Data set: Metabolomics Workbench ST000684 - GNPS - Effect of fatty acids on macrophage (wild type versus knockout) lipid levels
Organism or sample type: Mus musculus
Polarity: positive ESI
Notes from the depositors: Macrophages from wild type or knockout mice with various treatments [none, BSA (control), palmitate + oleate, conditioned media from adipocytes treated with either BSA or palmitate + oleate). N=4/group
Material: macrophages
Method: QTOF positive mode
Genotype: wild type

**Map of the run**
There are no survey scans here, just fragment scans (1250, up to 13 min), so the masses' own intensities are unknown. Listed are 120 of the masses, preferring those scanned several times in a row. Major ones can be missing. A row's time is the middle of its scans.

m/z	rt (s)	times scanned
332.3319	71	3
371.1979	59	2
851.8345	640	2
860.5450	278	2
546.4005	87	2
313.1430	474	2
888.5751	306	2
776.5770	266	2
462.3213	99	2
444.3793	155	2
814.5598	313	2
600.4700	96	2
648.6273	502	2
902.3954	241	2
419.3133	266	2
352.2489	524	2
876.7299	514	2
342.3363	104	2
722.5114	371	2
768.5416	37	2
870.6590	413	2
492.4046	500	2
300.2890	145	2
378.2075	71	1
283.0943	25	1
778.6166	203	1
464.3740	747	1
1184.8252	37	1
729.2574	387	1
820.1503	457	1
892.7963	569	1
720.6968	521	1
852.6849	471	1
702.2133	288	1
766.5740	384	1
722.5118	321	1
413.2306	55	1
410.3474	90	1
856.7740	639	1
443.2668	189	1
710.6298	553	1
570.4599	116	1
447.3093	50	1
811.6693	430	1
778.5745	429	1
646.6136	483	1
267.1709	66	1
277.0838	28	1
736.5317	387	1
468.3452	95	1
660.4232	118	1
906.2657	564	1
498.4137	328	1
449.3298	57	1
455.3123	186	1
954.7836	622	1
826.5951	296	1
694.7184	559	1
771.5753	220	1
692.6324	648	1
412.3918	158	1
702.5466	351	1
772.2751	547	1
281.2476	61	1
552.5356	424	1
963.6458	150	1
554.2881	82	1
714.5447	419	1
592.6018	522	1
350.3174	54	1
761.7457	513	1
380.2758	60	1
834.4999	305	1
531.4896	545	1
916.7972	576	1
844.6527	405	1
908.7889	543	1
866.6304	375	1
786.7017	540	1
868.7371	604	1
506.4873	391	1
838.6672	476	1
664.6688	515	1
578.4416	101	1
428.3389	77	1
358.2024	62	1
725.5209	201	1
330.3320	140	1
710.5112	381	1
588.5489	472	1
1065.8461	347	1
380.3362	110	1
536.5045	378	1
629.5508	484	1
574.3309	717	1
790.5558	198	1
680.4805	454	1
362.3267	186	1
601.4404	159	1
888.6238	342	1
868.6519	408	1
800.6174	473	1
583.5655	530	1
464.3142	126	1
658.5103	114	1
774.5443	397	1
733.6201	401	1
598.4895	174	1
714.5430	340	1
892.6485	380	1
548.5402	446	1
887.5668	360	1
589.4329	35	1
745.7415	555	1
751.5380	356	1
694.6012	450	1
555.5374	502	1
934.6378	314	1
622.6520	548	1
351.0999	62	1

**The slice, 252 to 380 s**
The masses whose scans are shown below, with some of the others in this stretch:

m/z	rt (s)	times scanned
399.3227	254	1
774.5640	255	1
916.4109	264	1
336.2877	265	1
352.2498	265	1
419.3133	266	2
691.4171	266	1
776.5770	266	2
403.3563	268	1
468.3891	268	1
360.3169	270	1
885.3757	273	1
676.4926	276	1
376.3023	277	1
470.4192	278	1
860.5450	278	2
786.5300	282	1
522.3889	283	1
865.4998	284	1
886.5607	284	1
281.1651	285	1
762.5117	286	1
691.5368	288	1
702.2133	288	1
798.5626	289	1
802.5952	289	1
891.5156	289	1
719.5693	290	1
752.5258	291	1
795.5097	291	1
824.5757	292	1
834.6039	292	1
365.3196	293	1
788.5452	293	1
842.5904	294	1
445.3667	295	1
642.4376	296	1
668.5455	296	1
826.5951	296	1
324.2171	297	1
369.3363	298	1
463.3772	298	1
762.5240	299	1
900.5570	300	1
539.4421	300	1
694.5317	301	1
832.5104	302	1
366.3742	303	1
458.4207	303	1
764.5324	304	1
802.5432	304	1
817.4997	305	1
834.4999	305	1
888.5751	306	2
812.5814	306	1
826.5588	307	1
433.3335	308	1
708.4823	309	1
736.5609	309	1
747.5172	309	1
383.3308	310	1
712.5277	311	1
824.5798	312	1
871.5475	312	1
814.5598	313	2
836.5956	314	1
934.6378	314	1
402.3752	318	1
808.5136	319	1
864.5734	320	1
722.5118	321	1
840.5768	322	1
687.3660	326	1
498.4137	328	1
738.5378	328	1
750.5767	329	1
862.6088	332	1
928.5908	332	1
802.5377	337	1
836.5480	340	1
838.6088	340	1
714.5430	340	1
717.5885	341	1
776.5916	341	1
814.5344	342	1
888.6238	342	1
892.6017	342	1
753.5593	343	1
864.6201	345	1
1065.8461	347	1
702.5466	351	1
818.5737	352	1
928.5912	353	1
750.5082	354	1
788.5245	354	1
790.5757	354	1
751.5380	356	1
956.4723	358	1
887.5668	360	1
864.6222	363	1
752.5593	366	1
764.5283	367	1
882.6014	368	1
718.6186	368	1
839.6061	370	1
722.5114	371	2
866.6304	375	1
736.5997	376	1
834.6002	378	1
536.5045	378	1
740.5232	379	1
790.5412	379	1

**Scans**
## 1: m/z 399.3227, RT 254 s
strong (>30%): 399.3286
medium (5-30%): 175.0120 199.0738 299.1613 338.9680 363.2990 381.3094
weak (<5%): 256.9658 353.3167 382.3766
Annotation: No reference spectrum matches. No formula scored well. Mass differences fit CH2O2 to 353.3167.

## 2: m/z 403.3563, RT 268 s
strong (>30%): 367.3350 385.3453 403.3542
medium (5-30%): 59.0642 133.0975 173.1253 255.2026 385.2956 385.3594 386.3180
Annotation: Ion C27H47O2+, likely [M+H]+ of C27H46O2; structure open. Likely class: Steroids and steroid derivatives.
Fragment ions: 403.3542: C27H47O2+ precursor; 385.3453: C27H45O+ loss of H2O; 367.3350: C27H43+ loss of 2 H2O
Possible structures for C27H46O2 [M+H]+ (probability): 4beta-hydroxy-cholesterol (LMST01010014), CC(C)CCCC(C)C1CCC2C3CC=C4C(O)C(O)CCC4(C)C3CCC12C, p=0.28; 25-Hydroxycholesterol, CC(CCCC(C)(C)O)C1CCC2C3CC=C4CC(O)CCC4(C)C3CCC12C, p=0.13; 20S-Hydroxycholesterol, CC(C)CCCC(C)(O)C1CCC2C3CC=C4CC(O)CCC4(C)C3CCC21C, p=0.07; CC(C)CCCC(C)C1CCC2C3CC4OC45CCCC(O)C5(C)C3CCC12C, p=0.06; CC(C)CCCC(C)C1CCC2C3CC4OC45CC(O)CCC5(C)C3CCC12C, p=0.06; other, p=0.40

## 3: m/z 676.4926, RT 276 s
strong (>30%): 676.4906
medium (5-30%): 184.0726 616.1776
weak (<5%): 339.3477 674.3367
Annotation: Ion C36H71NO8P+, likely [M+H]+ of C36H70NO8P; structure open. Likely class: Glycerophospholipids.
Fragment ions: 676.4906: C36H71NO8P+ precursor; 184.0726: C5H15NO4P+

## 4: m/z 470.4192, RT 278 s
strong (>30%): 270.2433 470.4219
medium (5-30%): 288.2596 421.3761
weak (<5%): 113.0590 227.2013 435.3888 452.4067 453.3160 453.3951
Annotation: Ion C28H56NO4+, likely [M+H]+ of C28H55NO4; structure open. Likely class: Fatty Acyls.
Fragment ions: 470.4219: C28H56NO4+ precursor; 453.3951: C28H53O4+ loss of NH3; 270.2433: C16H32NO2+
Possible structures for C28H55NO4 [M+H]+ (probability): 2-[dodecanoyl(2-hydroxyethyl)amino]ethyl dodecanoate, CCCCCCCCCCCC(=O)OCCN(CCO)C(=O)CCCCCCCCCCC, p=0.43; 2-(2-dodecanoyloxyethylamino)ethyl dodecanoate, CCCCCCCCCCCC(=O)OCCNCCOC(=O)CCCCCCCCCCC, p=0.08; other, p=0.49

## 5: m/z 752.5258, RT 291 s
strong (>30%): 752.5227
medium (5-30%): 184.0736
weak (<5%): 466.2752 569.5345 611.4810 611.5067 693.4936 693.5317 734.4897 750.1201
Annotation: Ion formula probably C42H75NO8P+. This scan alone may not settle the call.
Fragment ions: 752.5227: C42H75NO8P+ precursor; 611.4810: C36H68O5P+ loss of C6H7NO3; 184.0736: C5H15NO4P+

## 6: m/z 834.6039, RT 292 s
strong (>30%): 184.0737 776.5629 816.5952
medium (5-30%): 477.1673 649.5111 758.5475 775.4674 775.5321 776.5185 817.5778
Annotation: Ion formula probably C48H85NO8P+. This scan alone may not settle the call.

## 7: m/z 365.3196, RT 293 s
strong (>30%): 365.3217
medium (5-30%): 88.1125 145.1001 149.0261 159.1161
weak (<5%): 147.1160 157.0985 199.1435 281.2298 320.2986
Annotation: Ion formula probably C27H41+. Another ion of the same compound would help confirm this.

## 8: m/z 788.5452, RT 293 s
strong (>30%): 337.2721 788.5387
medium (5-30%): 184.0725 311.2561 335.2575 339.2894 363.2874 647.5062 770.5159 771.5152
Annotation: Ion C42H79NO10P+, likely [M+NH4]+ of C42H75O10P; structure open. Likely class: Glycerophospholipids.
Fragment ions: 788.5387: C42H79NO10P+ precursor; 771.5152: C42H76O10P+ loss of NH3; 363.2874: C23H39O3+; 339.2894: C21H39O3+; 337.2721: C21H37O3+; 335.2575: C21H35O3+; 311.2561: C19H35O3+; 184.0725: C5H15NO4P+

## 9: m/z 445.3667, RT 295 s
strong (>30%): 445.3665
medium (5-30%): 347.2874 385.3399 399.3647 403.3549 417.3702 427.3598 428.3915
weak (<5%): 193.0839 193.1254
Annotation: Ion formula probably C29H49O3+.

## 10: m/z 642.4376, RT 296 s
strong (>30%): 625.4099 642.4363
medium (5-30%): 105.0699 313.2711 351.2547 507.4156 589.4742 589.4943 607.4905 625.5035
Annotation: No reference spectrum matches. No formula scored well. Mass differences fit NH3 to 625.4099. By mass alone: 105.0699 C8H9+.

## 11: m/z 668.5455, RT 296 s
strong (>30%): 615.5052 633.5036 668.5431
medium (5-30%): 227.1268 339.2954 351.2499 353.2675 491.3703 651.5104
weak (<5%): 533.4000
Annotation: Ion formula probably C39H74NO7+. This spectrum alone may not be enough to confirm it.

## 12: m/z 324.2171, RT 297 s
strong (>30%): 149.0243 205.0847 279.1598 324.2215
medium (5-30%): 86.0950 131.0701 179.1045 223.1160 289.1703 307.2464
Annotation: Ion formula probably C18H30NO4+. This spectrum alone may not be enough to confirm it.

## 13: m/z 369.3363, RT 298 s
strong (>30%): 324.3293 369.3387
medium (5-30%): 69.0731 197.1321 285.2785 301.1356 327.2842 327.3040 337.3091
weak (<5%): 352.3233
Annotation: Ion formula probably C23H45O3+. This scan alone may not settle the call.

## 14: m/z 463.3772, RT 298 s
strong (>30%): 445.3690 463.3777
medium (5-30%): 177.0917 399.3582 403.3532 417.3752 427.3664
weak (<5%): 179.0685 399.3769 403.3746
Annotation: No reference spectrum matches. Tentative formulas, best first: C29H51O4+ 0.93. Top candidate: [M+H]+ of C29H50O4. If C29H51O4+: assigned ions: 445.3690 C29H49O3+, 177.0917 C11H13O2+.

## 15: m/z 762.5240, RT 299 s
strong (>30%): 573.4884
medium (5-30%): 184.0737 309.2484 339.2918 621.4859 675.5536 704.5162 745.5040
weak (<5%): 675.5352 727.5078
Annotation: Level 3: PG 34:3 | C40H73O10P | [M+NH4]+.
Fragment ions: 745.5040: C40H74O10P+ loss of NH3; 621.4859: C34H70O7P+ loss of C6H7NO3; 573.4884: C37H65O4+; 339.2918: C24H37N+•

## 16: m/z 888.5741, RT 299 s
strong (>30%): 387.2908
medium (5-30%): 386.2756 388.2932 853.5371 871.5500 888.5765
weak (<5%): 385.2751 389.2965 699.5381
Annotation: Ion formula C50H83NO10P+; adduct and structure open. Likely class: Glycerophospholipids.
Fragment ions: 888.5765: C50H83NO10P+ precursor; 871.5500: C50H80O10P+ loss of NH3; 853.5371: C50H78O9P+ loss of H2O + NH3

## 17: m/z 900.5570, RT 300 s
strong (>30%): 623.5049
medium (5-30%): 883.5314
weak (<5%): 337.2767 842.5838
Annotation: Ion formula C47H83NO13P+; adduct and structure open. Likely class: Glycerophospholipids.
Fragment ions: 883.5314: C47H80O13P+ loss of NH3

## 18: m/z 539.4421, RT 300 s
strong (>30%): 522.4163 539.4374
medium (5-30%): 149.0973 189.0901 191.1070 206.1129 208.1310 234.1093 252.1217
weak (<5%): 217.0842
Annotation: Ion formula probably C31H59N2O5+.
Fragment ions: 539.4374: C31H59N2O5+ precursor; 522.4163: C31H56NO5+ loss of NH3; 252.1217: C13H18NO4+; 191.1070: C12H15O2+; 189.0901: C12H13O2+

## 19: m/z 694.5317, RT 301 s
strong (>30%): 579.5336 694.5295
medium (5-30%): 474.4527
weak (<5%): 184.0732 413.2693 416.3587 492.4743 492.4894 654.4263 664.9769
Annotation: Reads as inorganic or metal-containing ion.

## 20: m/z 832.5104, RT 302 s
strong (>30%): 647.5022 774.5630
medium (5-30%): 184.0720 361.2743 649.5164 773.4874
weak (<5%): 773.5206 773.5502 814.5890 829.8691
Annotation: Fragments are those of a phosphatidylserine. Mass fits PS 40:8, C46H74NO10P, as [M+H]+.
Fragment ions: 649.5164: C43H69O4+ loss of C3H6NO6P; 361.2743: C23H37O3+

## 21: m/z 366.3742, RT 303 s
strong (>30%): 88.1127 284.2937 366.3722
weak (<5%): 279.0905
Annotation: [M+H]+ of C24H47NO; a weak lead is N-pentylnonadec-9-enamide, CCCCCCCCCC=CCCCCCCCC(=O)NCCCCC or something close to it.
Fragment ions: 366.3722: C24H48NO+ precursor; 284.2937: C18H38NO+ loss of C6H10; 88.1127: C5H14N+
Possible structures for C24H47NO [M+H]+ (probability): N-pentylnonadec-9-enamide, CCCCCCCCCC=CCCCCCCCC(=O)NCCCCC, p=0.15; other, p=0.85

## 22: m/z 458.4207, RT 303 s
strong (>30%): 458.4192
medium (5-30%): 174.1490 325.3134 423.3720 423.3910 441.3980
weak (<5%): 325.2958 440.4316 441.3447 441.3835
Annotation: Ion formula probably C27H56NO4+. This scan alone may not settle the call.

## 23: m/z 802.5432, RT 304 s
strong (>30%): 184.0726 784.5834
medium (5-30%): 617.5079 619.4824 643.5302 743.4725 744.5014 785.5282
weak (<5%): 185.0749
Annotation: Level 3: PC 38:8 | C46H76NO8P | [M+H]+.
Fragment ions: 643.5302: C41H71O5+ loss of C5H6NO3P; 619.4824: C38H68O4P+ loss of C8H9NO4; 184.0726: C5H15NO4P+

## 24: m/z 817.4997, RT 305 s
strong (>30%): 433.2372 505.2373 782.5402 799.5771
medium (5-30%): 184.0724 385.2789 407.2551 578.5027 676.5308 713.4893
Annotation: Ion formula probably C44H75NaO10P+.

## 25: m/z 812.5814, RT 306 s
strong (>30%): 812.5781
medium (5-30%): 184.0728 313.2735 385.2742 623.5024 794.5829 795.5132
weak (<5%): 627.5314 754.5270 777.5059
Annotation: Ion formula probably C45H83NO9P+.
Fragment ions: 812.5781: C45H83NO9P+ precursor; 627.5314: C41H71O4+ loss of C4H12NO5P; 385.2742: C25H37O3+; 313.2735: C19H37O3+; 184.0728: C5H15NO4P+

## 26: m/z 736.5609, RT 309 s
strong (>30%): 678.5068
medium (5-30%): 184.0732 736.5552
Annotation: Ion formula probably C44H71N7NaO+. This scan alone may not settle the call.
Fragment ions: 736.5552: C44H71N7NaO+ precursor; 678.5068: C42H65N5NaO+ loss of C2H6N2

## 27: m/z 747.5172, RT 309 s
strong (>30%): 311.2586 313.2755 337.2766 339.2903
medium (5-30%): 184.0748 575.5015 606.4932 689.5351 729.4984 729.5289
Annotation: Ion formula probably C40H76O10P+. Likely class: Glycerophospholipids. Another ion of the same compound would help confirm this.
Fragment ions: 575.5015: C37H67O4+ loss of C3H9O6P; 339.2903: C21H39O3+; 311.2586: C19H35O3+

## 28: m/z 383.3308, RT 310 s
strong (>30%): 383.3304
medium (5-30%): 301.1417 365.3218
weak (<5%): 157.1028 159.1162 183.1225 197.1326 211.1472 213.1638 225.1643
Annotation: Ion formula C27H43O+; adduct and structure open. Likely class: Steroids and steroid derivatives.
Fragment ions: 383.3304: C27H43O+ precursor; 365.3218: C27H41+ loss of H2O; 225.1643: C17H21+ loss of C10H22O; 213.1638: C16H21+ loss of C11H22O; 211.1472: C16H19+ loss of C11H24O; 197.1326: C15H17+ loss of C12H26O; 159.1162: C12H15+
Possible structures (probability): CC(C)CCCC(C)C1CC=C2C3=C(CCC21C)C1(C)CCC(O)CC1=CC3 as [M+H]+, p=0.14; Cholesta-5,7-diene-1,3-diol, CC(C)CCCC(C)C1CCC2C3=CC=C4CC(O)CC(O)C4(C)C3CCC21C as [M+H-H2O]+, p=0.04; 7alpha,12alpha-dihydroxy-5beta-cholestan-3-one, CC(C)CCCC(C)C1CCC2C3C(O)CC4CC(=O)CCC4(C)C3CC(O)C12C as [M+H-2H2O]+, p=0.03; other, p=0.79

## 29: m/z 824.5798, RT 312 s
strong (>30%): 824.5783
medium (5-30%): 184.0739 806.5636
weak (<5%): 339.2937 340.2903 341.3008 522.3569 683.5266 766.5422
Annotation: Ion formula probably C46H83NO9P+.
Fragment ions: 824.5783: C46H83NO9P+ precursor; 806.5636: C46H81NO8P+ loss of H2O; 683.5266: C43H71O6+; 184.0739: C5H15NO4P+

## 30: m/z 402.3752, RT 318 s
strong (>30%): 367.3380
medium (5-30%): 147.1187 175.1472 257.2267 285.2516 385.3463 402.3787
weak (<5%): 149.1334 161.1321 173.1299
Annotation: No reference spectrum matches. No formula scored well. Mass differences fit NH3 to 385.3463, H2O + NH3 to 367.3380.

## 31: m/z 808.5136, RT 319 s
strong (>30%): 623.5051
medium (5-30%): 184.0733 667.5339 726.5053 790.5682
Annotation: PS 38:6, C44H74NO10P, [M+H]+; phosphatidylserine by its class-specific fragments.
Fragment ions: 726.5053: C40H73NO8P+ loss of C4H2O2

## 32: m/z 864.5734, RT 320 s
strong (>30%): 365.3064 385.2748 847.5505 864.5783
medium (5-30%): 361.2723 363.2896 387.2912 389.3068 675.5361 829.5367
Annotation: Ion formula C48H83NO10P+; adduct and structure open. Likely class: Glycerophospholipids.
Fragment ions: 864.5783: C48H83NO10P+ precursor; 847.5505: C48H80O10P+ loss of NH3; 829.5367: C48H78O9P+ loss of H2O + NH3; 385.2748: C25H37O3+; 365.3064: C23H41O3+; 363.2896: C23H39O3+; 361.2723: C23H37O3+

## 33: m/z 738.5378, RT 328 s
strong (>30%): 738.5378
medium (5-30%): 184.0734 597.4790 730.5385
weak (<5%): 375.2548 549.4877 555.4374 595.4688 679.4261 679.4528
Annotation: Ion formula probably C42H77NO7P+.
Fragment ions: 738.5378: C42H77NO7P+ precursor; 549.4877: C35H65O4+ loss of C7H12NO3P; 184.0734: C5H15NO4P+

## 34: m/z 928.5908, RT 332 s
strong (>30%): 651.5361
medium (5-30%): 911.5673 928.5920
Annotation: Ion formula C49H87NO13P+; adduct and structure open. Likely class: Glycerophospholipids.
Fragment ions: 928.5920: C49H87NO13P+ precursor; 911.5673: C49H84O13P+ loss of NH3

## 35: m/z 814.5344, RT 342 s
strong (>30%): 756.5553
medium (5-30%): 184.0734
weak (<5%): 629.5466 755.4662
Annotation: Ion formula probably C45H78NNaO8P+. Another ion of the same compound would help confirm this.

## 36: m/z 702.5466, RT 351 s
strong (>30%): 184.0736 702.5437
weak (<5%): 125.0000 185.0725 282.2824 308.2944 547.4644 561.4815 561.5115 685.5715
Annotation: Ion formula C39H77NO7P+; adduct and structure open. Likely class: Glycerophospholipids.
Fragment ions: 702.5437: C39H77NO7P+ precursor; 308.2944: C20H38NO+; 184.0736: C5H15NO4P+; 125.0000: C2H6O4P+

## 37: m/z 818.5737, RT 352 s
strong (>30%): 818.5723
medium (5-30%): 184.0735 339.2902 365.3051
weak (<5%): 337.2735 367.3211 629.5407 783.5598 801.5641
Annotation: The ion is best explained as C47H81NO8P+.
Fragment ions: 818.5723: C47H81NO8P+ precursor; 801.5641: C47H80NO7P+•; 367.3211: C23H43O3+; 365.3051: C23H41O3+; 339.2902: C21H39O3+; 184.0735: C5H15NO4P+

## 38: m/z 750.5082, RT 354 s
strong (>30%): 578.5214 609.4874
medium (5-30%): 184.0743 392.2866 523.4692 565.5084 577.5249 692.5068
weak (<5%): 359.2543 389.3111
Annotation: Ion formula C42H73NO8P+; adduct and structure open. Likely class: Glycerophospholipids.
Fragment ions: 609.4874: C40H65O4+ loss of C2H8NO4P; 523.4692: C33H63O4+

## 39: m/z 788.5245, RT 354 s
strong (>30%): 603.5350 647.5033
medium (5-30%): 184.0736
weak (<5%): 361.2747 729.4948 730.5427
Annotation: Ion formula C45H75NO8P+; adduct and structure open. Likely class: Glycerophospholipids.
Fragment ions: 647.5033: C43H67O4+ loss of C2H8NO4P; 603.5350: C39H71O4+ loss of C6H4NO4P; 184.0736: C5H15NO4P+

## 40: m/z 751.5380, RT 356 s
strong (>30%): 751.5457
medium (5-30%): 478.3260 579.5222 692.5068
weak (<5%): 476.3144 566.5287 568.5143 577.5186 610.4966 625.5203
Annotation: Ion formula probably C40H78O10P+. The selected precursor is its M+2 isotope peak.

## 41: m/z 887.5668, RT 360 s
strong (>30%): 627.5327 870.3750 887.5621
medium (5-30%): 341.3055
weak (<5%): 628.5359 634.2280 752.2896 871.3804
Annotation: Ion C47H84O13P+, likely [M+H]+ of C47H83O13P; structure open. Likely class: Glycerophospholipids.
Fragment ions: 887.5621: C47H84O13P+ precursor; 627.5327: C41H71O4+; 341.3055: C21H41O3+

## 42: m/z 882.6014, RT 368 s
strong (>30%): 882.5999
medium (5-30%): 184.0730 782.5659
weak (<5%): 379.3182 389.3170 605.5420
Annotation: PC 44:10, C52H84NO8P, [M+H]+; phosphatidylcholine by its class-specific fragments.
Fragment ions: 882.5999: C52H85NO8P+ precursor; 379.3182: C24H43O3+; 184.0730: C5H15NO4P+

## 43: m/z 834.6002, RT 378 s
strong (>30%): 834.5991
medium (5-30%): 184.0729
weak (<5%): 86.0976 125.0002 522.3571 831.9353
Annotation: [M+H]+ of PC 40:6, C48H84NO8P (rule-based lipid annotation). Only the total of carbons and double bonds is known.
Fragment ions: 834.5991: C48H85NO8P+ precursor; 522.3571: C26H53NO7P+; 184.0729: C5H15NO4P+; 125.0002: C2H6O4P+

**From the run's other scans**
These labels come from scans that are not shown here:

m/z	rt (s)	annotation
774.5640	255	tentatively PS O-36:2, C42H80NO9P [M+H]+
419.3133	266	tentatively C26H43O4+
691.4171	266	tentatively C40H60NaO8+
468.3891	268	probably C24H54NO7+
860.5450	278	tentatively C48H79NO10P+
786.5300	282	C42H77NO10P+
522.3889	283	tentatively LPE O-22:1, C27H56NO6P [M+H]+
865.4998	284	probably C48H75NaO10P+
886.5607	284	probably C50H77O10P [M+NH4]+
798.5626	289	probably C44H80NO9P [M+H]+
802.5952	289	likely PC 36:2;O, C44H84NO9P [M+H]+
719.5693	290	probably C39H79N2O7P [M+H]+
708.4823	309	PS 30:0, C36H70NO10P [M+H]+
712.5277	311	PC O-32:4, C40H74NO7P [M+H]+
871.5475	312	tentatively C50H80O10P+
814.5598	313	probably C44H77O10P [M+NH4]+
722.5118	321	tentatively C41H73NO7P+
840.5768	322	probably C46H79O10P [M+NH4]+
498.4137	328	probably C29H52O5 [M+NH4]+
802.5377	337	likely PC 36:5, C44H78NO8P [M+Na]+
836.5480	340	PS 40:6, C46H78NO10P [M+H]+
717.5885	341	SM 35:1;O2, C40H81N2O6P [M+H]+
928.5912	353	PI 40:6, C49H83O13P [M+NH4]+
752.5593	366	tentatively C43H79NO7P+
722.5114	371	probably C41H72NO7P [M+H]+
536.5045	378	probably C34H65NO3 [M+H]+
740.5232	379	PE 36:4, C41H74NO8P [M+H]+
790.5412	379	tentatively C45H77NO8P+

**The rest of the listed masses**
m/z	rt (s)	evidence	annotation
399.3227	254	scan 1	unlabelled
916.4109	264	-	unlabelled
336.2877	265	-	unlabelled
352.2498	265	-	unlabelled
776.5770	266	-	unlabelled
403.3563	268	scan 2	probably C27H46O2 [M+H]+
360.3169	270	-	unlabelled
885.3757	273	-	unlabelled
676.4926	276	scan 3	probably C36H70NO8P [M+H]+
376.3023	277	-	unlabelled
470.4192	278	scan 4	probably C28H55NO4 [M+H]+
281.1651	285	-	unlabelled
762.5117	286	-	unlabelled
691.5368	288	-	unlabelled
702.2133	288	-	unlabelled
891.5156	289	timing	probably [M+Na]+ of the molecule that gives 886.5607 (C50H77O10P)
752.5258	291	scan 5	tentatively C42H75NO8P+
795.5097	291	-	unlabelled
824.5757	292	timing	probably [M+Na]+ of the molecule that gives 802.5952 (likely PC 36:2;O)
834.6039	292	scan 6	tentatively C48H85NO8P+
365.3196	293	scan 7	tentatively C27H41+
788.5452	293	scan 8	probably C42H75O10P [M+NH4]+
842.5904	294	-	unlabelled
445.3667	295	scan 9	tentatively C29H49O3+
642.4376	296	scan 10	unlabelled
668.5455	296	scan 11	tentatively C39H74NO7+
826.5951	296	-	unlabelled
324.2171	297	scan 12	tentatively C18H30NO4+
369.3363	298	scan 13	tentatively C23H45O3+
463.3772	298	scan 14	unlabelled
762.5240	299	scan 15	PG 34:3 or its isomer BMP, C40H73O10P [M+NH4]+
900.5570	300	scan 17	C47H83NO13P+
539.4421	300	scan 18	tentatively C31H59N2O5+
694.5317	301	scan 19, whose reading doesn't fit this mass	unlabelled
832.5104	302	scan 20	PS 40:8, C46H74NO10P [M+H]+
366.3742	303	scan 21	tentatively N-pentylnonadec-9-enamide or an isomer, C24H47NO [M+H]+
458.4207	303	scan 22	tentatively C27H56NO4+
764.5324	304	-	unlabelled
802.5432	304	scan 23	PC 38:8, C46H76NO8P [M+H]+
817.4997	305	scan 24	tentatively C44H75NaO10P+
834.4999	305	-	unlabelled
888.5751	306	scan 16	C50H83NO10P+
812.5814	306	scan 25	tentatively C45H83NO9P+
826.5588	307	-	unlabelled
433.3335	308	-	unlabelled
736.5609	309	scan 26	tentatively C44H71N7NaO+
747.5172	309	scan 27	tentatively C40H76O10P+
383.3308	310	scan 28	C27H43O+
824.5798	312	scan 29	tentatively C46H83NO9P+
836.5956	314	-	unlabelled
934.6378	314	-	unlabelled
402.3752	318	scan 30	unlabelled
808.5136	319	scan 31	PS 38:6, C44H74NO10P [M+H]+
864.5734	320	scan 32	C48H83NO10P+
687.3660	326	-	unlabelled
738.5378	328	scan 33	tentatively C42H77NO7P+
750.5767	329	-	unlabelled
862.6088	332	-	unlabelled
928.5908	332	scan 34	C49H87NO13P+
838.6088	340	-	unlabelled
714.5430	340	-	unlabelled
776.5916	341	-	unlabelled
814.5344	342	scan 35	tentatively C45H78NNaO8P+
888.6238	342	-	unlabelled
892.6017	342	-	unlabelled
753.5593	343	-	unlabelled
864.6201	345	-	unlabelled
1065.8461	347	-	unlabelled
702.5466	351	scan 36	C39H77NO7P+
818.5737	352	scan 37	C47H81NO8P+
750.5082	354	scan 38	C42H73NO8P+
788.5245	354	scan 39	C45H75NO8P+
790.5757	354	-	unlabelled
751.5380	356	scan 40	perhaps an isotope peak of C40H78O10P+
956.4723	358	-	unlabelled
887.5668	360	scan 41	probably C47H83O13P [M+H]+
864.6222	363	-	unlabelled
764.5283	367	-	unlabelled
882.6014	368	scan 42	PC 44:10, C52H84NO8P [M+H]+
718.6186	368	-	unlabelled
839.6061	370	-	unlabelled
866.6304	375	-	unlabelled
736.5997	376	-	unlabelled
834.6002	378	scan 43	PC 40:6, C48H84NO8P [M+H]+

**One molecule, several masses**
- At 284 s, 2 masses probably come from one molecule, C50H77O10P: 886.5607 [M+NH4]+ and 891.5156 [M+Na]+.
- At 289 s, 2 masses probably come from one molecule, likely PC 36:2;O (C44H84NO9P): 802.5952 [M+H]+ and 824.5757 [M+Na]+.